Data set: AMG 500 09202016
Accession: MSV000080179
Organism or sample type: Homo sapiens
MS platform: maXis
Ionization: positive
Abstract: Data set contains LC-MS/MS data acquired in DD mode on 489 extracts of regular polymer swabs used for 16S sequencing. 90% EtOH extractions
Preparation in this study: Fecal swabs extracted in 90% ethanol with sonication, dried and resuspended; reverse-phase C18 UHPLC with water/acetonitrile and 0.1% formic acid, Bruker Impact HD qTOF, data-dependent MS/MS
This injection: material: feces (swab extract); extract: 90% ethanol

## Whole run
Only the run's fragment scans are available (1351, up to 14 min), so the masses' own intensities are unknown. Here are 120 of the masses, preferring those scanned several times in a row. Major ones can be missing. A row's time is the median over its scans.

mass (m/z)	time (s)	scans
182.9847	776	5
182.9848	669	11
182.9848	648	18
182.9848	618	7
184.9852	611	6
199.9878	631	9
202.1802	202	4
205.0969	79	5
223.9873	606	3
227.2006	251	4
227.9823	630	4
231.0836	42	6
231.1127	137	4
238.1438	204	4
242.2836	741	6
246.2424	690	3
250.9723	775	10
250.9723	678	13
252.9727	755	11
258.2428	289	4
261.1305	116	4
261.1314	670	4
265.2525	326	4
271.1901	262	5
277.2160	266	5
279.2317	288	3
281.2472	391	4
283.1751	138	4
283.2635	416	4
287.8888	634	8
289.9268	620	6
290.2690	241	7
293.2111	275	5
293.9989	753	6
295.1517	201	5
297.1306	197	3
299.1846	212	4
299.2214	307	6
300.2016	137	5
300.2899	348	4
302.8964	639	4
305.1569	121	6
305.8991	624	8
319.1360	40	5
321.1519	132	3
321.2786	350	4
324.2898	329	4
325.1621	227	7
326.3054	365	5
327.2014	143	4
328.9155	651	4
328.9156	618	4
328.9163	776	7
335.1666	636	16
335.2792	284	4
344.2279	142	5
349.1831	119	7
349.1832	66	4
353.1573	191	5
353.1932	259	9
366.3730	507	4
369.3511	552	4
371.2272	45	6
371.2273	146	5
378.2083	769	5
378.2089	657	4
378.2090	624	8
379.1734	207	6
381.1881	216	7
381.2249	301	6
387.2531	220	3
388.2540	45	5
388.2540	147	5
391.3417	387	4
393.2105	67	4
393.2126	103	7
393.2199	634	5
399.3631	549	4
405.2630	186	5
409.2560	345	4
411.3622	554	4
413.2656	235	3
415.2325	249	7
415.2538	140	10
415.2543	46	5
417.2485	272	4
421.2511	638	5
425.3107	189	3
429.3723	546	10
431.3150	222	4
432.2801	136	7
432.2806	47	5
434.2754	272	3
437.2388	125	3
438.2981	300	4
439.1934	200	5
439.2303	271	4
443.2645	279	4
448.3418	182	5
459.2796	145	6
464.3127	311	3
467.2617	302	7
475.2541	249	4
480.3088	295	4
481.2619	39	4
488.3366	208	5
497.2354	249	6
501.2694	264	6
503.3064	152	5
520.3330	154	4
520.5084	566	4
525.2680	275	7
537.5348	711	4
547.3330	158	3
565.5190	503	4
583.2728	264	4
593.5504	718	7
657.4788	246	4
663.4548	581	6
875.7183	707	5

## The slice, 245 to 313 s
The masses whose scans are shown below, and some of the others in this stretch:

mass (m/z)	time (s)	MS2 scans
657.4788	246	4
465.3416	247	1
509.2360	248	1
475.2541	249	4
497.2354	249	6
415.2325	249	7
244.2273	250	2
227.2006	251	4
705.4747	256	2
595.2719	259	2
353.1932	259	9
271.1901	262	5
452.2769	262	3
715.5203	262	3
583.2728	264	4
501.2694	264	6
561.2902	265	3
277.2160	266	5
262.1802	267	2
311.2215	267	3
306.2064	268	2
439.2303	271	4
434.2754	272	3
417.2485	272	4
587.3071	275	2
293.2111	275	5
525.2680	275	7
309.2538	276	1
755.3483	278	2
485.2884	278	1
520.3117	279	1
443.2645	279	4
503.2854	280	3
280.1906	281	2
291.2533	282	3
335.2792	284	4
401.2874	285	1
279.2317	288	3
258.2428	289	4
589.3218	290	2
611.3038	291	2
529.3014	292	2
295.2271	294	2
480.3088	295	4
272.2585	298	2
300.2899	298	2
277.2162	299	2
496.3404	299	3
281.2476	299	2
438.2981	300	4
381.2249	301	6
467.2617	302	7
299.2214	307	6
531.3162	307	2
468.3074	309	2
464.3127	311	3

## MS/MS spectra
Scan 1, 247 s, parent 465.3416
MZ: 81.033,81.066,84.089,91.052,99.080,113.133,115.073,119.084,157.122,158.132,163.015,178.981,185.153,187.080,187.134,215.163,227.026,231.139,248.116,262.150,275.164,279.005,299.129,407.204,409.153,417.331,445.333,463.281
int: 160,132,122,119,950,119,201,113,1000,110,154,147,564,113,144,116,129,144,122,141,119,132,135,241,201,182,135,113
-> Ion formula probably C24H49O8+. Much of the strong signal is not assigned to this ion.

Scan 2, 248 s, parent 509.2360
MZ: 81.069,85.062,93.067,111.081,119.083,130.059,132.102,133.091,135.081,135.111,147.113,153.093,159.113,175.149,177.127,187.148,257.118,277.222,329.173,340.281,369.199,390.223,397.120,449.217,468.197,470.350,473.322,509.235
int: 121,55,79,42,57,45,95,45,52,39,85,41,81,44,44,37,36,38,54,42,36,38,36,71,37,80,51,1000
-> Ion formula probably C24H38NaO10+.

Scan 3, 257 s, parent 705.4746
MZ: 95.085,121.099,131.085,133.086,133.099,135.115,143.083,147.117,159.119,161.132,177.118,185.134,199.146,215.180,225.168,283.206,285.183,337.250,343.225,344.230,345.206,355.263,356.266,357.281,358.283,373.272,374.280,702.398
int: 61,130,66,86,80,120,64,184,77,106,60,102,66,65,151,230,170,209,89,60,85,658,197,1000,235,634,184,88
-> By mass alone: 161.132 C12H17+, 147.117 C11H15+, 131.085 C10H11+, 95.085 C7H11+.

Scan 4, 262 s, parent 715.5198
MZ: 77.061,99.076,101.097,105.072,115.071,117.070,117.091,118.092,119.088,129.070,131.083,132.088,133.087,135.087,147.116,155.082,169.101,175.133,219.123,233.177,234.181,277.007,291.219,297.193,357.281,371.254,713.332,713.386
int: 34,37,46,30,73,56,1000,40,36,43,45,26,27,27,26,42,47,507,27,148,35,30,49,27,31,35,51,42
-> Composition C36H75O13+; not identified further. This scan alone may not settle the call.
Possible structures for C36H74O13 [M+H]+ (probability): PPG (12), CC(O)COC(C)COC(C)COC(C)COC(C)COC(C)COC(C)COC(C)COC(C)COC(C)COC(C)COC(C)CO: 39%; none of these: 61%
Peaks: 117.070 = C9H9+; 117.091 = C6H13O2+; 129.070 = C10H9+; 169.101 = C13H13+; 175.133 = C9H19O3+

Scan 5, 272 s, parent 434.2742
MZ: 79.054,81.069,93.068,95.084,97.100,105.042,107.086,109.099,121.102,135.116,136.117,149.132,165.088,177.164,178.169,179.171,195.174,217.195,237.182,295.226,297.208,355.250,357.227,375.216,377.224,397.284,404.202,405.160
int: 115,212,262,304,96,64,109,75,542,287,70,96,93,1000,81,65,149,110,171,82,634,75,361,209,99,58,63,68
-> Composition C21H40NO8+; not identified further. Class: Carboxylic acids and derivatives.
Peaks: 79.054 = C6H7+; 81.069 = C6H9+; 95.084 = C7H11+; 97.100 = C7H13+; 107.086 = C8H11+; 121.102 = C9H13+; 135.116 = C10H15+; 149.132 = C11H17+; 195.174 = C13H23O+; 217.195 = C16H25+; 295.226 = C18H31O3+; 297.208 = C20H27NO+•; 357.227 = C19H33O6+ loss of C2H7NO2

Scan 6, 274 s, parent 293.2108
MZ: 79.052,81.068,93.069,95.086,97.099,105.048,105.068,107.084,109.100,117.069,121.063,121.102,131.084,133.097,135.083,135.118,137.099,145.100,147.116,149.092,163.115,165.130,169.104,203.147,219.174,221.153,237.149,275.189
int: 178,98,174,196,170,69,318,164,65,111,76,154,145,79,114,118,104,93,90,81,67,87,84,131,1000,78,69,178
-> Composition C18H29O3+; not identified further.

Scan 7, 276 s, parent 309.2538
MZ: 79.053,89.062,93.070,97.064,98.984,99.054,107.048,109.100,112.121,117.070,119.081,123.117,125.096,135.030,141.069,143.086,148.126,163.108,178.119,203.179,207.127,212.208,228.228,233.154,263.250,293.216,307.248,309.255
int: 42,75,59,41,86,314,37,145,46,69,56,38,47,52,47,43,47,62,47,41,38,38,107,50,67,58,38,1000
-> By mass alone: 125.096 C8H13O+, 119.081 C4H11N2O2+, 109.100 C8H13+, 107.048 C7H7O+, 93.070 C7H9+.

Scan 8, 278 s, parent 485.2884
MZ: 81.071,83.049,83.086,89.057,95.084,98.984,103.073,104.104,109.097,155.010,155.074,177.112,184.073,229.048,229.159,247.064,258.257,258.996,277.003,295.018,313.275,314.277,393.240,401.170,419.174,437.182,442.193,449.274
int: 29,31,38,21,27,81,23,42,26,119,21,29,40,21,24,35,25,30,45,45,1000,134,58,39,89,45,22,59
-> Likely the lipid LPG 16:0 (C22H45O9P, [M+H]+).

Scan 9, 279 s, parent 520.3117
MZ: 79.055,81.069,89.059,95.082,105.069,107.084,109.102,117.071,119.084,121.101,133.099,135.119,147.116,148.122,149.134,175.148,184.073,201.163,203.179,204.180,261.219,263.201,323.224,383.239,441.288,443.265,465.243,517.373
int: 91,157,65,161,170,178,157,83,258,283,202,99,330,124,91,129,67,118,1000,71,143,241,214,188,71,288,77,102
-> Composition C25H46NO10+; not identified further. This scan alone may not settle the call.
Peaks: 79.055 = C6H7+; 81.069 = C6H9+; 89.059 = C4H9O2+; 105.069 = C8H9+; 107.084 = C8H11+; 109.102 = C8H13+; 119.084 = C9H11+; 121.101 = C9H13+; 147.116 = C11H15+; 175.148 = C13H19+; 201.163 = C15H21+; 203.179 = C15H23+; 323.224 = C22H29NO+•

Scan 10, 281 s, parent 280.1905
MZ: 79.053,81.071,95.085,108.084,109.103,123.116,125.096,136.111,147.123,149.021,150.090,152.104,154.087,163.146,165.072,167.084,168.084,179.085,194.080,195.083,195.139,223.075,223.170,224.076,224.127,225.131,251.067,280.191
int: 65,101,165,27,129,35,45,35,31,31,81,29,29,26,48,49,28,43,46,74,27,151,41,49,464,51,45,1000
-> Ion C16H26NO3+, likely [M+H]+ of C16H25NO3; structure open.
Peaks: 79.053 = C6H7+; 95.085 = C7H11+; 123.116 = C9H15+; 125.096 = C8H13O+; 136.111 = C9H14N+; 150.090 = C9H12NO+; 167.084 = C13H11+; 194.080 = C10H12NO3+ loss of C6H14; 224.127 = C12H18NO3+ loss of C4H8; 280.191 = C16H26NO3+ precursor

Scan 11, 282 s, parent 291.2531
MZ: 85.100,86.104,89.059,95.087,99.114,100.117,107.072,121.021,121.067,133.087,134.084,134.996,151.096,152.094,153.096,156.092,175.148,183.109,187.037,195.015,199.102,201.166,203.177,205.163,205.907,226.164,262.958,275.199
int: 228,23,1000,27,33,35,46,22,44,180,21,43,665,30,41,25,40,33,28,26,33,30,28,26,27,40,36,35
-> Ion C16H35O4+, likely [M+H]+ of C16H34O4; structure open. This scan alone may not settle the call.
Possible structures for C16H34O4 [M+H]+ (probability): 2-[2-(2-decoxyethoxy)ethoxy]ethanol, CCCCCCCCCCOCCOCCOCCO: 35%; 2-[2-[2-(3-methylnonoxy)ethoxy]ethoxy]ethanol, CCCCCCC(C)CCOCCOCCOCCO: 3%; 2-[2-[2-(6-methylnonoxy)ethoxy]ethoxy]ethanol, CCCC(C)CCCCCOCCOCCOCCO: 3%; none of these: 59%
Peaks: 85.100 = C6H13+; 151.096 = C6H15O4+; 175.148 = C13H19+

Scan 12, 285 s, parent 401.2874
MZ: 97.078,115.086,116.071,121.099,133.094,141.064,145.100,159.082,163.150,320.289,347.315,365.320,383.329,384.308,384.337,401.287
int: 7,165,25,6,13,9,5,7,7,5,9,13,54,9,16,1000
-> Composition C20H42NaO6+; not identified further. This ion alone may not settle the call.

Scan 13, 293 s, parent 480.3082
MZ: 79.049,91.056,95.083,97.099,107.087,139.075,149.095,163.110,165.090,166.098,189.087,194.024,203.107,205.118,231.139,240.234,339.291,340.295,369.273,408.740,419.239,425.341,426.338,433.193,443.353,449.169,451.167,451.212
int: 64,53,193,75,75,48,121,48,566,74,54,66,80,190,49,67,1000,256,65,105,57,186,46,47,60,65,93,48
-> Ion formula probably C23H47NO7P+.

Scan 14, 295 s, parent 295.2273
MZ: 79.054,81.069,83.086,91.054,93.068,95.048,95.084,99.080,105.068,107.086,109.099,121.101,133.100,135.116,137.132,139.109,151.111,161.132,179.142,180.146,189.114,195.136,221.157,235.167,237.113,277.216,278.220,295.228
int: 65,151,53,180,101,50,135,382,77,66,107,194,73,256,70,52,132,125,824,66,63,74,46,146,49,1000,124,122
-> [M+H]+ of C18H30O3. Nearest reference: FA 18:3;O; the fit is partial. Only the carbons, unsaturation and extra oxygens of the chain are known. Class: fatty acid.
Peaks: 79.054 = C6H7+; 81.069 = C6H9+; 83.086 = C6H11+; 91.054 = C7H7+; 99.080 = C6H11O+; 121.101 = C9H13+; 133.100 = C10H13+; 135.116 = C10H15+; 151.111 = C10H15O+; 161.132 = C12H17+; 179.142 = C12H19O+; 277.216 = C18H29O2+ loss of H2O; 295.228 = C18H31O3+ precursor

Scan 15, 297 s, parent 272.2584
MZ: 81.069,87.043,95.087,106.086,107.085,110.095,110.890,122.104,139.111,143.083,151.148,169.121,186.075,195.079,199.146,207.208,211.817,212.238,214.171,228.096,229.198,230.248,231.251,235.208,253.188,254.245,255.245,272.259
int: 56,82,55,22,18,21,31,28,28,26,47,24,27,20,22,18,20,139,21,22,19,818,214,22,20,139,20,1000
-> Composition C16H34NO2+; not identified further. This scan alone may not settle the call.

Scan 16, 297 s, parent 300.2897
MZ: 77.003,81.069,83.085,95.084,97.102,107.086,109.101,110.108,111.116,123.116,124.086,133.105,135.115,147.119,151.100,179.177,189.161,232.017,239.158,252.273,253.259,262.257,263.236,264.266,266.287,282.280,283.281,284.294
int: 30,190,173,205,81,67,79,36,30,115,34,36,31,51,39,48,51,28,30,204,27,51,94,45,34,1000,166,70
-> Composition C18H38NO2+; not identified further.

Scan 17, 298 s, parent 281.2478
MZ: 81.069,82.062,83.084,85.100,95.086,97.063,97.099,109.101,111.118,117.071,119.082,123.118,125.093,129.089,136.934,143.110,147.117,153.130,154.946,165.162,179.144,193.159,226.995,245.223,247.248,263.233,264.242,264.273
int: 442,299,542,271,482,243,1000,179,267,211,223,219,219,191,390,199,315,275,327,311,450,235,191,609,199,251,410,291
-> Composition C18H33O2+; not identified further. Much of the strong signal is not assigned to this ion.

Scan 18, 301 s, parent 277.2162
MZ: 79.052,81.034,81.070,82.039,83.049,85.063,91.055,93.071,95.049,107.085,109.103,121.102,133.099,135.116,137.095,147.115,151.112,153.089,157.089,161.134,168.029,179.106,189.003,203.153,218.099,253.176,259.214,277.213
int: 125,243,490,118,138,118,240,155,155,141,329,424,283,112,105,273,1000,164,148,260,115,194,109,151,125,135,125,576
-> Comes out with scan 14, and the two masses fit one molecule, C18H30O3, as [M+H]+ there and [M+H-H2O]+ here. From this scan alone: By mass alone: 151.112 C10H15O+, 135.116 C10H15+, 107.085 C8H11+, 95.049 C6H7O+, 83.049 C5H7O+, 81.070 C6H9+.

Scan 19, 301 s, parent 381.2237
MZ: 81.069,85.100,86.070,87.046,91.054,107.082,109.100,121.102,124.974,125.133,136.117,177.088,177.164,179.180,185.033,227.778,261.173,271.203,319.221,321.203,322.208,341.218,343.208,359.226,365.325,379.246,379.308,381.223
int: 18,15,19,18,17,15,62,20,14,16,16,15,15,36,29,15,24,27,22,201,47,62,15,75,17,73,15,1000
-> Composition C19H34NaO6+; not identified further. This scan alone may not settle the call.

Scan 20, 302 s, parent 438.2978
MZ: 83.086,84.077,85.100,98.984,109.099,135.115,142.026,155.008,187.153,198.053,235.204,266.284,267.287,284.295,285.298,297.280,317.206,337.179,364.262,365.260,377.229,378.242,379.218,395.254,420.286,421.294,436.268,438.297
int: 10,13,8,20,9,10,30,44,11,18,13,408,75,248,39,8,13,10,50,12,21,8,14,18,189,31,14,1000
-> Likely the lipid LPE O-16:1 (C21H44NO6P, [M+H]+).
Peaks: 98.984 = H4O4P+; 142.026 = C2H9NO4P+; 198.053 = C5H13NO5P+; 266.284 = C18H36N+; 395.254 = C19H40O6P+ loss of C2H5N; 420.286 = C21H43NO5P+ loss of H2O; 438.297 = C21H45NO6P+ precursor

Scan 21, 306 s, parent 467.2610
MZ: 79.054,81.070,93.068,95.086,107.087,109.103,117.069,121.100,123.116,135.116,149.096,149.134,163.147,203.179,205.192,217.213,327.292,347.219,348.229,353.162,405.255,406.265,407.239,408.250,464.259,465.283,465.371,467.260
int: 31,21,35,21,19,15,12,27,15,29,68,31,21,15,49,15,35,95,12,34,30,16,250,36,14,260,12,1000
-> Ion C23H40NaO8+, likely [M+Na]+ of C23H40O8; structure open. This scan alone may not settle the call.
Peaks: 79.054 = C6H7+; 81.070 = C6H9+; 95.086 = C7H11+; 117.069 = C9H9+; 121.100 = C9H13+; 123.116 = C9H15+; 135.116 = C10H15+; 149.096 = C10H13O+; 163.147 = C12H19+; 203.179 = C15H23+; 347.219 = C19H32NaO4+; 407.239 = C21H36NaO6+ loss of C2H4O2; 408.250 = C23H36O6+•; 467.260 = C23H40NaO8+ precursor

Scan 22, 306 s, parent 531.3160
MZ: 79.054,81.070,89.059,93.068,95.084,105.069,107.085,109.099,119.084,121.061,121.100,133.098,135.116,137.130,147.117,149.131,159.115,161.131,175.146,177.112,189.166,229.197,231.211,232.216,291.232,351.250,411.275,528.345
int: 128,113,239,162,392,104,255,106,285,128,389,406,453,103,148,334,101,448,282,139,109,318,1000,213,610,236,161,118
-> By mass alone: 135.116 C10H15+, 121.100 C9H13+, 107.085 C8H11+, 105.069 C8H9+, 81.070 C6H9+, 79.054 C6H7+.

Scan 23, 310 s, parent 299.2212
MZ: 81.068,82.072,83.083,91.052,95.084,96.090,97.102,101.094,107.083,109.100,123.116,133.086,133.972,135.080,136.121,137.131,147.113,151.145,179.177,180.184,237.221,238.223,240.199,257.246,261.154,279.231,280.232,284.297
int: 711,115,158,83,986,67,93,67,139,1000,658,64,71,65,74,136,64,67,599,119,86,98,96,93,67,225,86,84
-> Composition C17H31O4+; not identified further. This scan alone may not settle the call.

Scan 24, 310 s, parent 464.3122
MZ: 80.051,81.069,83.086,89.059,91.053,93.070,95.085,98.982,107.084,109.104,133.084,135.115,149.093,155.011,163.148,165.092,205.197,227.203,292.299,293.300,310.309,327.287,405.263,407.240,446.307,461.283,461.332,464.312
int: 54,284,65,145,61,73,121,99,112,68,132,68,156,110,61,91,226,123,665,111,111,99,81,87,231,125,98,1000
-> Composition C23H47NO6P+; not identified further. This scan alone may not settle the call.

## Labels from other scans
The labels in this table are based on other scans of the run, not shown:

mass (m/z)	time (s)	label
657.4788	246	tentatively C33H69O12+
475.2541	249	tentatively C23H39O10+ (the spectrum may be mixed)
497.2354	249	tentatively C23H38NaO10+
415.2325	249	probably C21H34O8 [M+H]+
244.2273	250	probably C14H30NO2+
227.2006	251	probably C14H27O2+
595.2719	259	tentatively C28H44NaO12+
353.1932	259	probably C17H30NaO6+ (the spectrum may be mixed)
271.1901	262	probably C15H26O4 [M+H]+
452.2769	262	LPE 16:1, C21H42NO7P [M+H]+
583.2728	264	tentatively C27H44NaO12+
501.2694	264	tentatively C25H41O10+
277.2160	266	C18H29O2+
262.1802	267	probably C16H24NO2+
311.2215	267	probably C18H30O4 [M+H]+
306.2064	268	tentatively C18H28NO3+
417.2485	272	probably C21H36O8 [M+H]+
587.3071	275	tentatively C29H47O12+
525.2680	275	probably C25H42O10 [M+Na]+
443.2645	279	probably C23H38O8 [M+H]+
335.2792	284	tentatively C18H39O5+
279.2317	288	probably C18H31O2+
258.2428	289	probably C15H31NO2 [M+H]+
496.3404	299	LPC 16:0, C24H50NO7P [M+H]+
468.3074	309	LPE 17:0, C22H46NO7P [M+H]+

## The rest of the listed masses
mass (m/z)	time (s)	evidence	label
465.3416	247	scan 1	tentatively C24H49O8+ (the spectrum may be mixed)
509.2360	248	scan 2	tentatively C24H38NaO10+
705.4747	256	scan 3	unknown
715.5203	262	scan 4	probably C36H75O13+
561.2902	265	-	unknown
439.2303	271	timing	probably [M+Na]+ of the molecule that gives 417.2485 (C21H36O8)
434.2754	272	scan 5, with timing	probably [M+NH4]+ of the molecule that gives 417.2485 (C21H36O8)
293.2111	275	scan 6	probably C18H29O3+
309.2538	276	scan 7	unknown
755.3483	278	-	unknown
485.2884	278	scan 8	likely LPG 16:0, C22H45O9P [M+H]+
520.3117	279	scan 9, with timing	probably [M+NH4]+ of the molecule that gives 525.2680 (C25H42O10)
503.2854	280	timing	probably [M+H]+ of the molecule that gives 525.2680 (C25H42O10)
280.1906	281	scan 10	probably C16H25NO3 [M+H]+
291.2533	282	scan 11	probably C16H34O4 [M+H]+
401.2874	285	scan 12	probably C20H42NaO6+
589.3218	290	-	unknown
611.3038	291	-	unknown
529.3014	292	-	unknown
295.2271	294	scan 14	tentatively FA 18:3;O or an isomer, C18H30O3 [M+H]+
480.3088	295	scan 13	tentatively C23H47NO7P+
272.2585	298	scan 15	probably C16H34NO2+
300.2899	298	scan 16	probably C18H38NO2+
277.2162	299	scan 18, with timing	probably [M+H-H2O]+ of the molecule that gives 295.2271 (tentatively FA 18:3;O or an isomer)
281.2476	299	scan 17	probably C18H33O2+ (the spectrum may be mixed)
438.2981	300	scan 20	likely LPE O-16:1, C21H44NO6P [M+H]+
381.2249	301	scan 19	probably C19H34NaO6+
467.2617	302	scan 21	probably C23H40O8 [M+Na]+
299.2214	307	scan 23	probably C17H31O4+
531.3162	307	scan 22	unknown
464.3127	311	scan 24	probably C23H47NO6P+

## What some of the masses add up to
- At 272 s, 3 masses probably come from one molecule, C21H36O8: 417.2485 [M+H]+, 439.2303 [M+Na]+ and 434.2754 [M+NH4]+.
- At 275 s, 3 masses probably come from one molecule, C25H42O10: 525.2680 [M+Na]+, 503.2854 [M+H]+ and 520.3117 [M+NH4]+.
- At 294 s, 2 masses probably come from one molecule, tentatively FA 18:3;O or an isomer (C18H30O3): 295.2271 [M+H]+ and 277.2162 [M+H-H2O]+.